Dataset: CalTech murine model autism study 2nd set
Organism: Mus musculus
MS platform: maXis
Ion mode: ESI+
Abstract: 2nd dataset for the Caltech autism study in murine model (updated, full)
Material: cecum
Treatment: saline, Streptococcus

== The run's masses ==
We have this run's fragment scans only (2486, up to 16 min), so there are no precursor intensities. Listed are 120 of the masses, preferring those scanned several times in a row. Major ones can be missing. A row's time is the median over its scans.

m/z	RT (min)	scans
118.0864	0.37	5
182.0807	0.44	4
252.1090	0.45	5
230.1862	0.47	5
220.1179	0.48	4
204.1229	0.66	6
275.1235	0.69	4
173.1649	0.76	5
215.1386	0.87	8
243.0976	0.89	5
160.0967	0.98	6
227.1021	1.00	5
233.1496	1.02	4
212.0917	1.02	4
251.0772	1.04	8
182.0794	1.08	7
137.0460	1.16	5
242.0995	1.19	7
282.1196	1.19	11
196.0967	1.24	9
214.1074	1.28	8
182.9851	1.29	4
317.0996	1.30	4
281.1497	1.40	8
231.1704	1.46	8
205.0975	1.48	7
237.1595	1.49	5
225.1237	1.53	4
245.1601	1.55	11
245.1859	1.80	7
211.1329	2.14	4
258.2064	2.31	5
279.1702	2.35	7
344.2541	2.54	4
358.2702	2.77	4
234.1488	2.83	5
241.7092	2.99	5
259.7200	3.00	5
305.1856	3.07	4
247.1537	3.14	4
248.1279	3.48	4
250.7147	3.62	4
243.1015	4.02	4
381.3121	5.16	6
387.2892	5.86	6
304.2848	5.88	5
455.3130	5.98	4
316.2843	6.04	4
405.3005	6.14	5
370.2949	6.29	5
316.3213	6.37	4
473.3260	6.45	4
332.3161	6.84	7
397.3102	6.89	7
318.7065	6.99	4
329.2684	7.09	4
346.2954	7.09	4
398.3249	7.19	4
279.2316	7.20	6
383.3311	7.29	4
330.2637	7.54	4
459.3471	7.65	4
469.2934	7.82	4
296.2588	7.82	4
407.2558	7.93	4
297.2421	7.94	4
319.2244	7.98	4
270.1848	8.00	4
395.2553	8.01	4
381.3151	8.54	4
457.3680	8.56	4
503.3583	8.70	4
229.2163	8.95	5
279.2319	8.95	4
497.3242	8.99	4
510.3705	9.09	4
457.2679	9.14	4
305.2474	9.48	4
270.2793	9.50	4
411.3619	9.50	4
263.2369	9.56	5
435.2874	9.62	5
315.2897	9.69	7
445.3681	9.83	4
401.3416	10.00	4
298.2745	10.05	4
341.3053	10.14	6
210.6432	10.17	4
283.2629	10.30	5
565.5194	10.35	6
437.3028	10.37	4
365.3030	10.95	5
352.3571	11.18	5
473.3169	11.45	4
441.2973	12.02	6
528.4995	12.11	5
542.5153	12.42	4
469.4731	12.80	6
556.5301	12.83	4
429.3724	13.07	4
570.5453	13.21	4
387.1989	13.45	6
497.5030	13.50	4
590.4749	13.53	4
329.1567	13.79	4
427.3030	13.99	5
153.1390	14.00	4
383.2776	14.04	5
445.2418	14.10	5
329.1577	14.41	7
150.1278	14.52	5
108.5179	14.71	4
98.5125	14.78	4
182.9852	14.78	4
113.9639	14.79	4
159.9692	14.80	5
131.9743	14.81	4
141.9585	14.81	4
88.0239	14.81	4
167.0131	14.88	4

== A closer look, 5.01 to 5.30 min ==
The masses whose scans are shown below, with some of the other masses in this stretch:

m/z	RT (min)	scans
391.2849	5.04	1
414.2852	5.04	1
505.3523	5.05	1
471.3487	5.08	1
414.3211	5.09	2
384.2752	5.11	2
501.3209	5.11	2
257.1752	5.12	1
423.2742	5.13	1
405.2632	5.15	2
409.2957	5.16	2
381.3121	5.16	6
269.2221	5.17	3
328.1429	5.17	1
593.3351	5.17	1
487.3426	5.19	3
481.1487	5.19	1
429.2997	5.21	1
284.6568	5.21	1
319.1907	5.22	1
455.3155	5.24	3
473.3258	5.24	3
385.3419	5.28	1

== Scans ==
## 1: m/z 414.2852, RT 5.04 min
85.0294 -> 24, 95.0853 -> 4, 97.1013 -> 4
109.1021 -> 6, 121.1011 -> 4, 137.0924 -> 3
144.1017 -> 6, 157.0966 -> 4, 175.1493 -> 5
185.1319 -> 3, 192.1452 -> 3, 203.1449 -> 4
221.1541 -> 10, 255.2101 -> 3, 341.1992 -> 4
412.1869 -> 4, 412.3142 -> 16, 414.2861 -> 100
Level 3: CAR 15:2;O2 | C22H39NO6 | [M+H]+.
Peak assignments: m/z 85.0294 C4H5O2+ | m/z 95.0853 C7H11+ | m/z 97.1013 C7H13+ | m/z 109.1021 C8H13+ | m/z 121.1011 C9H13+ | m/z 144.1017 C7H14NO2+ | m/z 175.1493 C13H19+ | m/z 185.1319 C14H17+ | m/z 203.1449 C14H19O+ | m/z 221.1541 C14H21O2+ | m/z 255.2101 C19H27+ | m/z 414.2861 precursor

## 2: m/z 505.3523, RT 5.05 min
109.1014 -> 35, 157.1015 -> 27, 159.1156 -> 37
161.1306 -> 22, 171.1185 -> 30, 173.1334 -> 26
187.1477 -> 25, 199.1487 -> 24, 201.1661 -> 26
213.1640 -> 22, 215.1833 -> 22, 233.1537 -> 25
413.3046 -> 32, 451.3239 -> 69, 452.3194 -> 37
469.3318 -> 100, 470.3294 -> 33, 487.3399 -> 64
Likely formula C30H48O6 ([M+H]+, ion C30H49O6+). Confidence 0.79.
Peak assignments: m/z 109.1014 C8H13+ | m/z 157.1015 C12H13+ | m/z 171.1185 C13H15+ | m/z 173.1334 C13H17+ | m/z 187.1477 C14H19+ | m/z 199.1487 C15H19+ | m/z 213.1640 C16H21+ | m/z 233.1537 C15H21O2+ | m/z 413.3046 C27H41O3+ (C3H8O3 lost) | m/z 451.3239 C30H43O3+ (3 H2O lost) | m/z 469.3318 C30H45O4+ (2 H2O lost) | m/z 487.3399 C30H47O5+ (H2O lost)

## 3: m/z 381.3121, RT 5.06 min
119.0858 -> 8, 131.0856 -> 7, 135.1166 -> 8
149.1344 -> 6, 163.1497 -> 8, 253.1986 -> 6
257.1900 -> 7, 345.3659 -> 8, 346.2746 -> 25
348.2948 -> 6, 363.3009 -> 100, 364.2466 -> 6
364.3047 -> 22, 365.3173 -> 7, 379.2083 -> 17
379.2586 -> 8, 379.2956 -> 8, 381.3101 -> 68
Tentative composition C22H41N2O3+. Confidence 0.84.
Peak assignments: m/z 119.0858 C9H11+ | m/z 131.0856 C10H11+ | m/z 135.1166 C10H15+ | m/z 346.2746 C22H36NO2+ (H2O + NH3 lost) | m/z 363.3009 C22H39N2O2+ (H2O lost) | m/z 381.3101 precursor

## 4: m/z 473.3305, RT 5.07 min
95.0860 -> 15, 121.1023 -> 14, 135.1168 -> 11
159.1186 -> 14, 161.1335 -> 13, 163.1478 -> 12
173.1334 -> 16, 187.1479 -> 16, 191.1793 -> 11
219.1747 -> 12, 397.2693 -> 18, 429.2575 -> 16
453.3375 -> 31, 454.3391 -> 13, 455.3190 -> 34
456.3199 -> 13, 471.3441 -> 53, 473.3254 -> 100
Tentative composition C29H45O5+. A better scan would help confirm this.

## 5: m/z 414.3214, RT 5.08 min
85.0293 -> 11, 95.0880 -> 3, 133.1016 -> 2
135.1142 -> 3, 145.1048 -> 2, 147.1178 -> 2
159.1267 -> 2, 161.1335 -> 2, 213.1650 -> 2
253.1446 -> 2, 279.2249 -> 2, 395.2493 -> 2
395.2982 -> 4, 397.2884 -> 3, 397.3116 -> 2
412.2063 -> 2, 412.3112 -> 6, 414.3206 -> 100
Level 3: CAR 16:1;O | C23H43NO5 | [M+H]+. The places of the oxygens and of any double bond are not determined.
Peak assignments: m/z 85.0293 C4H5O2+ | m/z 133.1016 C10H13+ | m/z 147.1178 C11H15+ | m/z 161.1335 C12H17+ | m/z 213.1650 C16H21+ | m/z 414.3206 precursor

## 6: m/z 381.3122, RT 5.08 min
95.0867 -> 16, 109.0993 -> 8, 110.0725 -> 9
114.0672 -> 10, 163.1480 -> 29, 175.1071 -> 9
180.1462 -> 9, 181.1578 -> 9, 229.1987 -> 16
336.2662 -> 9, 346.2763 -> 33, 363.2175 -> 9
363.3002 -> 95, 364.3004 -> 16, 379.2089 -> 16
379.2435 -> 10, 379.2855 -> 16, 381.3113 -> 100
Tentative composition C22H41N2O3+. Confidence 0.63.
Peak assignments: m/z 95.0867 C7H11+ | m/z 163.1480 C12H19+ | m/z 175.1071 C7H15N2O3+ | m/z 181.1578 C12H21O+ | m/z 346.2763 C22H36NO2+ (H2O + NH3 lost) | m/z 363.3002 C22H39N2O2+ (H2O lost) | m/z 381.3113 precursor

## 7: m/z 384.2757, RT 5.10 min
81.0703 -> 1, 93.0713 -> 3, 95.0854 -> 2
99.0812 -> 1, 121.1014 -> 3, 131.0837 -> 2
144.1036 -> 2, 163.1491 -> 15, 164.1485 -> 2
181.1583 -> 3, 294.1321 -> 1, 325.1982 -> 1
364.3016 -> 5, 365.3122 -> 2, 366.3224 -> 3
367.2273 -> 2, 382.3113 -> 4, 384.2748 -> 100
Tentative composition C21H38NO5+. Confidence 0.63.
Peak assignments: m/z 81.0703 C6H9+ | m/z 95.0854 C7H11+ | m/z 99.0812 C6H11O+ | m/z 121.1014 C9H13+ | m/z 163.1491 C12H19+ | m/z 181.1583 C12H21O+ | m/z 384.2748 precursor

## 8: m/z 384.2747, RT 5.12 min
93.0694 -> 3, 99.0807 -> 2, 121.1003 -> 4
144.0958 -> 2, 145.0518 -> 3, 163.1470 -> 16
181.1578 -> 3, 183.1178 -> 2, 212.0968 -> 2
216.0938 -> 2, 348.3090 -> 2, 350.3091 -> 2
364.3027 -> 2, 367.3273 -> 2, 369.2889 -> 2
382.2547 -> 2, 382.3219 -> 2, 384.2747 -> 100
Tentative composition C21H38NO5+.

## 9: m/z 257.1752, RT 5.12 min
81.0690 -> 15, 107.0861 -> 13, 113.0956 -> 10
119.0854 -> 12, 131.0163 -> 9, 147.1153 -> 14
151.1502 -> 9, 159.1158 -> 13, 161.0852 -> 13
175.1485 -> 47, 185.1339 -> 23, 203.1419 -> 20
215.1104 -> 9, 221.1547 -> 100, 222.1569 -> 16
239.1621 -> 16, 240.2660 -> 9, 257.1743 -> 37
Tentative composition C14H25O4+. Confidence 0.86.
Peak assignments: m/z 81.0690 C6H9+ | m/z 107.0861 C8H11+ | m/z 113.0956 C7H13O+ | m/z 119.0854 C9H11+ | m/z 175.1485 C13H19+ | m/z 185.1339 C14H17+ | m/z 203.1419 C14H19O+ (3 H2O lost) | m/z 221.1547 C14H21O2+ (2 H2O lost) | m/z 257.1743 precursor

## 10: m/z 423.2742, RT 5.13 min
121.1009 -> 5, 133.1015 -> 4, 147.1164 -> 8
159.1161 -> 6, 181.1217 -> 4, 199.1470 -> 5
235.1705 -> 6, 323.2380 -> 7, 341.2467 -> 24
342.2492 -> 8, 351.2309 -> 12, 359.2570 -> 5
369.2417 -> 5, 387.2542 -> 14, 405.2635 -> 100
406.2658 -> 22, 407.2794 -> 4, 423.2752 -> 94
The ion is C24H39O6+. Confidence 0.97.
Peak assignments: m/z 121.1009 C9H13+ | m/z 133.1015 C10H13+ | m/z 147.1164 C11H15+ | m/z 159.1161 C12H15+ | m/z 199.1470 C15H19+ | m/z 235.1705 C15H23O2+ | m/z 323.2380 C23H31O+ | m/z 341.2467 C23H33O2+ | m/z 351.2309 C24H31O2+ | m/z 359.2570 C23H35O3+ (CH2O2 + H2O lost) | m/z 369.2417 C24H33O3+ (3 H2O lost) | m/z 387.2542 C24H35O4+ (2 H2O lost) | m/z 405.2635 C24H37O5+ (H2O lost) | m/z 423.2752 precursor

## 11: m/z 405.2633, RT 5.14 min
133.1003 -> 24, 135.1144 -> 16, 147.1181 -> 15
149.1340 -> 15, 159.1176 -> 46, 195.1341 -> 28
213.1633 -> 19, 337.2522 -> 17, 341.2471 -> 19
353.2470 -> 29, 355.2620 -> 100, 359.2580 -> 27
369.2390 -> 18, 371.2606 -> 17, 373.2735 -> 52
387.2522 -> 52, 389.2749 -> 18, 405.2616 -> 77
The ion is C24H37O5+.

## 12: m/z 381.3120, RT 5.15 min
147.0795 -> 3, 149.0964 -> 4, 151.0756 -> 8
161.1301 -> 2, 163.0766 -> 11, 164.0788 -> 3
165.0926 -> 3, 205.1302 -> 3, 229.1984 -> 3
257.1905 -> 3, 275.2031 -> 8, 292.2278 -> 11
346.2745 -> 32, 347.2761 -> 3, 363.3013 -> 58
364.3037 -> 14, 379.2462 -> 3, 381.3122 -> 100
Tentative composition C22H41N2O3+. Confidence 0.82.
Peak assignments: m/z 147.0795 C10H11O+ | m/z 149.0964 C10H13O+ | m/z 151.0756 C9H11O2+ | m/z 163.0766 C10H11O2+ | m/z 165.0926 C10H13O2+ | m/z 292.2278 C18H30NO2+ (C4H11NO lost) | m/z 346.2745 C22H36NO2+ (H2O + NH3 lost) | m/z 363.3013 C22H39N2O2+ (H2O lost) | m/z 381.3122 precursor

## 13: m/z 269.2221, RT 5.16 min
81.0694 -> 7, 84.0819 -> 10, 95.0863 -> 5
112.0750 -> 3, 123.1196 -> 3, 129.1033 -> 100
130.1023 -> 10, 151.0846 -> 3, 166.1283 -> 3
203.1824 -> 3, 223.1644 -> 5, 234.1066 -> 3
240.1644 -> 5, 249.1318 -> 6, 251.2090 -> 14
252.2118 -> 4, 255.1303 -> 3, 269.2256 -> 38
Likely formula C15H28N2O2 ([M+H]+, ion C15H29N2O2+). Confidence 0.78. Class: Carboxylic acids and derivatives.
Peak assignments: m/z 81.0694 C6H9+ | m/z 84.0819 C5H10N+ | m/z 95.0863 C7H11+ | m/z 129.1033 C6H13N2O+ | m/z 269.2256 precursor
Chance of each structure: Caprolactin B, CCC(C)CCCCC(=O)NC1CCCCNC1=O as [M+H]+ (0.09) | Caprolactin A, CC(C)CCCCCC(=O)NC1CCCCNC1=O as [M+H]+ (0.08) | N-(2-oxoazepan-3-yl)nonanamide, CCCCCCCCC(=O)NC1CCCCNC1=O as [M+H]+ (0.07) | Lys-C9:0, CCCCCCCCC(=O)NC(CCCCN)C(=O)O as [M+H-H2O]+ (in silico) (0.03) | not listed (0.73)

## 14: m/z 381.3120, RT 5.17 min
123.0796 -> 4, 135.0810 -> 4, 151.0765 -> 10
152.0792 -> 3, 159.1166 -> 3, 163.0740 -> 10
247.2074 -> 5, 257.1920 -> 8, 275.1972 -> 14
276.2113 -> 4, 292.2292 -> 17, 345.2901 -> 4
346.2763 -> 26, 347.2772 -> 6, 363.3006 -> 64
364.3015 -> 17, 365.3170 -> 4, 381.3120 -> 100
Tentative composition C22H41N2O3+. Confidence 0.82.
Peak assignments: m/z 123.0796 C8H11O+ | m/z 135.0810 C9H11O+ | m/z 151.0765 C9H11O2+ | m/z 159.1166 C12H15+ | m/z 247.2074 C17H27O+ | m/z 292.2292 C18H30NO2+ (C4H11NO lost) | m/z 345.2901 C22H37N2O+ (2 H2O lost) | m/z 346.2763 C22H36NO2+ (H2O + NH3 lost) | m/z 363.3006 C22H39N2O2+ (H2O lost) | m/z 381.3120 precursor

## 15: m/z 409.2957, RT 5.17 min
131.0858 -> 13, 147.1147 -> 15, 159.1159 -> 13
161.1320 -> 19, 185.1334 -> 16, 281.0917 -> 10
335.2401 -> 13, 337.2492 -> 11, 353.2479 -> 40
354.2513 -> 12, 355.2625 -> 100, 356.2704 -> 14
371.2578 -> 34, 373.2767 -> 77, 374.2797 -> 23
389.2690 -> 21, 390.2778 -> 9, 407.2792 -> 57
Likely Muricholic acid, CC(CCC(=O)O)C1CCC2C3C(O)C(O)C4CC(O)CCC4(C)C3CCC12C or a close isomer (C24H40O5, [M+H]+). Confidence 0.79. Class: Steroids and steroid derivatives.
Peak assignments: m/z 131.0858 C10H11+ | m/z 159.1159 C12H15+ | m/z 161.1320 C12H17+ | m/z 185.1334 C14H17+ | m/z 355.2625 C24H35O2+ (3 H2O lost) | m/z 356.2704 C24H36O2+• | m/z 373.2767 C24H37O3+ (2 H2O lost)
Chance of each structure for C24H40O5 [M+H]+: Muricholic acid, CC(CCC(=O)O)C1CCC2C3C(O)C(O)C4CC(O)CCC4(C)C3CCC12C (0.18) | 3alpha,11beta,12beta-Trihydroxy-5beta-cholan-24-oic Acid, CC(CCC(=O)O)C1CCC2C3CCC4CC(O)CCC4(C)C3C(O)C(O)C12C (0.04) | 3beta,5alpha,6beta-Trihydroxycholan-24-oic Acid, CC(CCC(=O)O)C1CCC2C3CC(O)C4(O)CC(O)CCC4(C)C3CCC12C (0.03) | not listed (0.75)

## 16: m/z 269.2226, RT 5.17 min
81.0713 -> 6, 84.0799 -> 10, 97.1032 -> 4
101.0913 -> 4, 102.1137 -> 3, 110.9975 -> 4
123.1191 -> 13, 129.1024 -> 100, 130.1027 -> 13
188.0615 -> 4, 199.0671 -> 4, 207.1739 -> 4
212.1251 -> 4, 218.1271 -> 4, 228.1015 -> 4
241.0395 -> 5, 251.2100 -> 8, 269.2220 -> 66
Tentative composition C15H29N2O2+. Confidence 0.60.
Peak assignments: m/z 81.0713 C6H9+ | m/z 84.0799 C5H10N+ | m/z 129.1024 C6H13N2O+ | m/z 269.2220 precursor
Chance of each structure for C15H28N2O2 [M+H]+: Caprolactin A, CC(C)CCCCCC(=O)NC1CCCCNC1=O (0.07) | Caprolactin B, CCC(C)CCCCC(=O)NC1CCCCNC1=O (0.04) | not listed (0.89)

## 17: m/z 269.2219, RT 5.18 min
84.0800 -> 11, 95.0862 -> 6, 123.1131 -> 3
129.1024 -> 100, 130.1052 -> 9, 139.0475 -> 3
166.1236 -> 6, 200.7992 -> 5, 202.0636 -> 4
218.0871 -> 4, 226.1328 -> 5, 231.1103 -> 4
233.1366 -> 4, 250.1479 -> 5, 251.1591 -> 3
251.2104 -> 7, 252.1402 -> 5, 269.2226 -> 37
Tentative composition C15H29N2O2+. Confidence 0.60. Class: Carboxylic acids and derivatives.
Peak assignments: m/z 84.0800 C5H10N+ | m/z 95.0862 C7H11+ | m/z 129.1024 C6H13N2O+ | m/z 166.1236 C10H16NO+ | m/z 251.2104 C15H27N2O+ (H2O lost) | m/z 269.2226 precursor

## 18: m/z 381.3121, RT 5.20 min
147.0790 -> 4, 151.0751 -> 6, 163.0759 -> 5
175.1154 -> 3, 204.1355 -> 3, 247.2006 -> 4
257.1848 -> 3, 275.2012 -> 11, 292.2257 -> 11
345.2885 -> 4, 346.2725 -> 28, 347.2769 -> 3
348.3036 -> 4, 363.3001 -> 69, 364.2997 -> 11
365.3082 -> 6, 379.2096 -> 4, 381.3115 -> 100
Tentative composition C22H41N2O3+. Confidence 0.82.
Peak assignments: m/z 151.0751 C9H11O2+ | m/z 163.0759 C10H11O2+ | m/z 247.2006 C12H27N2O3+ | m/z 257.1848 C13H25N2O3+ | m/z 292.2257 C18H30NO2+ (C4H11NO lost) | m/z 345.2885 C22H37N2O+ (2 H2O lost) | m/z 346.2725 C22H36NO2+ (H2O + NH3 lost) | m/z 363.3001 C22H39N2O2+ (H2O lost) | m/z 381.3115 precursor

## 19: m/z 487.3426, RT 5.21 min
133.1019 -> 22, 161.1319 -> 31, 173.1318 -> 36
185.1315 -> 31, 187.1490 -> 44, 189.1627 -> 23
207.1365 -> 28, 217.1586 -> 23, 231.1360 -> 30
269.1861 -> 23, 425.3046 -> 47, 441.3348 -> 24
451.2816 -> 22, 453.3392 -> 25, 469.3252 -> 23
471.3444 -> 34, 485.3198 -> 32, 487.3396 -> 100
Likely formula C30H46O5 ([M+H]+, ion C30H47O5+).

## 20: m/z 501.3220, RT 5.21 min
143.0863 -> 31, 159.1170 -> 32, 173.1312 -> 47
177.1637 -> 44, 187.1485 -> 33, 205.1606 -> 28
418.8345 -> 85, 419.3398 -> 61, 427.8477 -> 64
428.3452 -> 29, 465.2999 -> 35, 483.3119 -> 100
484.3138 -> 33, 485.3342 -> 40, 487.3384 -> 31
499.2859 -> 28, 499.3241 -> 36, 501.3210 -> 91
The ion is C30H45O6+.

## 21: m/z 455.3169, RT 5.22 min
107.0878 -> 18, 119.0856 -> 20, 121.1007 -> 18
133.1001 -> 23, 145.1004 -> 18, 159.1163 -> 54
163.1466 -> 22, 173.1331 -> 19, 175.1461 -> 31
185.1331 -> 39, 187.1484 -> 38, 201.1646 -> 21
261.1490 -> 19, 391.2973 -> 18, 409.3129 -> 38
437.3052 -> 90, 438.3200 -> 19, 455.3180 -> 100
The ion is C29H43O4+. Confidence 0.98.
Peak assignments: m/z 119.0856 C9H11+ | m/z 121.1007 C9H13+ | m/z 145.1004 C11H13+ | m/z 159.1163 C12H15+ | m/z 173.1331 C13H17+ | m/z 185.1331 C14H17+ | m/z 187.1484 C14H19+ | m/z 201.1646 C15H21+ | m/z 261.1490 C16H21O3+ | m/z 391.2973 C28H39O+ (CH2O2 + H2O lost) | m/z 409.3129 C28H41O2+ (CH2O2 lost) | m/z 437.3052 C29H41O3+ (H2O lost) | m/z 455.3180 precursor

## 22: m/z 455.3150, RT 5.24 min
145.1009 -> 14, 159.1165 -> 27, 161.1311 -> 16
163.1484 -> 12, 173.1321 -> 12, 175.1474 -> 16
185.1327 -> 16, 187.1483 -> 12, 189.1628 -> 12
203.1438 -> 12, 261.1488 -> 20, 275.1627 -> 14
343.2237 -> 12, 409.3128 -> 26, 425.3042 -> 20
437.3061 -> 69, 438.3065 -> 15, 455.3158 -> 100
The ion is C29H43O4+. Confidence 1.00.
Peak assignments: m/z 145.1009 C11H13+ | m/z 159.1165 C12H15+ | m/z 163.1484 C12H19+ | m/z 173.1321 C13H17+ | m/z 175.1474 C13H19+ | m/z 185.1327 C14H17+ | m/z 187.1483 C14H19+ | m/z 189.1628 C14H21+ | m/z 203.1438 C14H19O+ | m/z 261.1488 C16H21O3+ | m/z 275.1627 C17H23O3+ | m/z 409.3128 C28H41O2+ (CH2O2 lost) | m/z 425.3042 C28H41O3+ (CH2O lost) | m/z 437.3061 C29H41O3+ (H2O lost) | m/z 455.3158 precursor

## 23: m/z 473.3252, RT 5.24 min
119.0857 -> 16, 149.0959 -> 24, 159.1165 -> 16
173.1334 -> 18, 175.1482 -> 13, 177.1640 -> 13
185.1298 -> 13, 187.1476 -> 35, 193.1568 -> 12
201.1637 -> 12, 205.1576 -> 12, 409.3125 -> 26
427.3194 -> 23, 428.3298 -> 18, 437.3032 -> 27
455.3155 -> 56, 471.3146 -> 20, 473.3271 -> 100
Likely formula C29H44O5 ([M+H]+, ion C29H45O5+). Confidence 0.84.
Peak assignments: m/z 119.0857 C9H11+ | m/z 149.0959 C10H13O+ | m/z 159.1165 C12H15+ | m/z 173.1334 C13H17+ | m/z 175.1482 C13H19+ | m/z 177.1640 C13H21+ | m/z 187.1476 C14H19+ | m/z 201.1637 C15H21+ | m/z 205.1576 C14H21O+ | m/z 409.3125 C28H41O2+ (CH2O2 + H2O lost) | m/z 427.3194 C28H43O3+ (CH2O2 lost) | m/z 428.3298 C28H44O3+• | m/z 437.3032 C29H41O3+ (2 H2O lost) | m/z 455.3155 C29H43O4+ (H2O lost) | m/z 473.3271 precursor

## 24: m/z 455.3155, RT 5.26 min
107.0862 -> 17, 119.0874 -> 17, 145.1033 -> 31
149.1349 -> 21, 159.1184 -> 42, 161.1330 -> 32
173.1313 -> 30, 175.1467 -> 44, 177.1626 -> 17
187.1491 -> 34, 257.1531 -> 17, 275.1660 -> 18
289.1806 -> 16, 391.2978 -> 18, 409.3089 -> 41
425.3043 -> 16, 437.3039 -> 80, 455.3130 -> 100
Elutes with scan 23, and the two masses fit one molecule, C29H44O5, as [M+H]+ there and [M+H-H2O]+ here. The ion is then C29H43O4+.
Peak assignments: m/z 107.0862 C8H11+ | m/z 161.1330 C12H17+ | m/z 187.1491 C14H19+ | m/z 257.1531 C17H21O2+ | m/z 275.1660 C17H23O3+ | m/z 289.1806 C18H25O3+ | m/z 391.2978 C28H39O+ (CH2O2 + H2O lost) | m/z 409.3089 C28H41O2+ (CH2O2 lost) | m/z 425.3043 C28H41O3+ (CH2O lost) | m/z 437.3039 C29H41O3+ (H2O lost) | m/z 455.3130 precursor

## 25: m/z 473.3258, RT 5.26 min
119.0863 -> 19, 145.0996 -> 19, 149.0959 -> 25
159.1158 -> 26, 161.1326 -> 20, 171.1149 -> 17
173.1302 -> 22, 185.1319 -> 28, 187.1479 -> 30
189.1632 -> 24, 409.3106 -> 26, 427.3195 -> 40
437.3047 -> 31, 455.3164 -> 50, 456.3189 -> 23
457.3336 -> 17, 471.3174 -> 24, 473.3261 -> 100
Likely formula C29H44O5 ([M+H]+, ion C29H45O5+). Confidence 0.82.
Peak assignments: m/z 119.0863 C9H11+ | m/z 149.0959 C10H13O+ | m/z 161.1326 C12H17+ | m/z 185.1319 C14H17+ | m/z 187.1479 C14H19+ | m/z 189.1632 C14H21+ | m/z 409.3106 C28H41O2+ (CH2O2 + H2O lost) | m/z 427.3195 C28H43O3+ (CH2O2 lost) | m/z 437.3047 C29H41O3+ (2 H2O lost) | m/z 455.3164 C29H43O4+ (H2O lost) | m/z 473.3261 precursor

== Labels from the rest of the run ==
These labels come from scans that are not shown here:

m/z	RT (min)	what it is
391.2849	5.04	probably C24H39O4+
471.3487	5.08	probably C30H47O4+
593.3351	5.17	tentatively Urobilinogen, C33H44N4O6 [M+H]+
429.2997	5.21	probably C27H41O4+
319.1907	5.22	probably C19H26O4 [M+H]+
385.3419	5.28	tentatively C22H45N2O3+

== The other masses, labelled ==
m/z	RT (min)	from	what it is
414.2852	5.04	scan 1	CAR 15:2;O2, C22H39NO6 [M+H]+
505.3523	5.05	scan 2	probably C30H48O6 [M+H]+
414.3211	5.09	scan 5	CAR 16:1;O, C23H43NO5 [M+H]+
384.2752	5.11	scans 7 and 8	tentatively C21H38NO5+
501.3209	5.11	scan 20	probably C30H45O6+
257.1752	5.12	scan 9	tentatively C14H25O4+
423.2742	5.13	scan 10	C24H39O6+
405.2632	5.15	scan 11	probably C24H37O5+
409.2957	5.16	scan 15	likely Muricholic acid or an isomer, C24H40O5 [M+H]+
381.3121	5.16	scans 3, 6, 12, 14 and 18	tentatively C22H41N2O3+
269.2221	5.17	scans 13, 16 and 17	probably C15H28N2O2 [M+H]+
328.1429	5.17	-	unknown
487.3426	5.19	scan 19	probably C30H46O5 [M+H]+
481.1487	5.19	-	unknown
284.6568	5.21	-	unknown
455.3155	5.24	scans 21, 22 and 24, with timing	probably [M+H-H2O]+ of the molecule that gives 473.3258 (C29H44O5)
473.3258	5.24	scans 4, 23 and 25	probably C29H44O5 [M+H]+

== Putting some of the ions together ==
- At 5.24 min, 2 masses probably come from one molecule, C29H44O5: 473.3258 [M+H]+ and 455.3155 [M+H-H2O]+.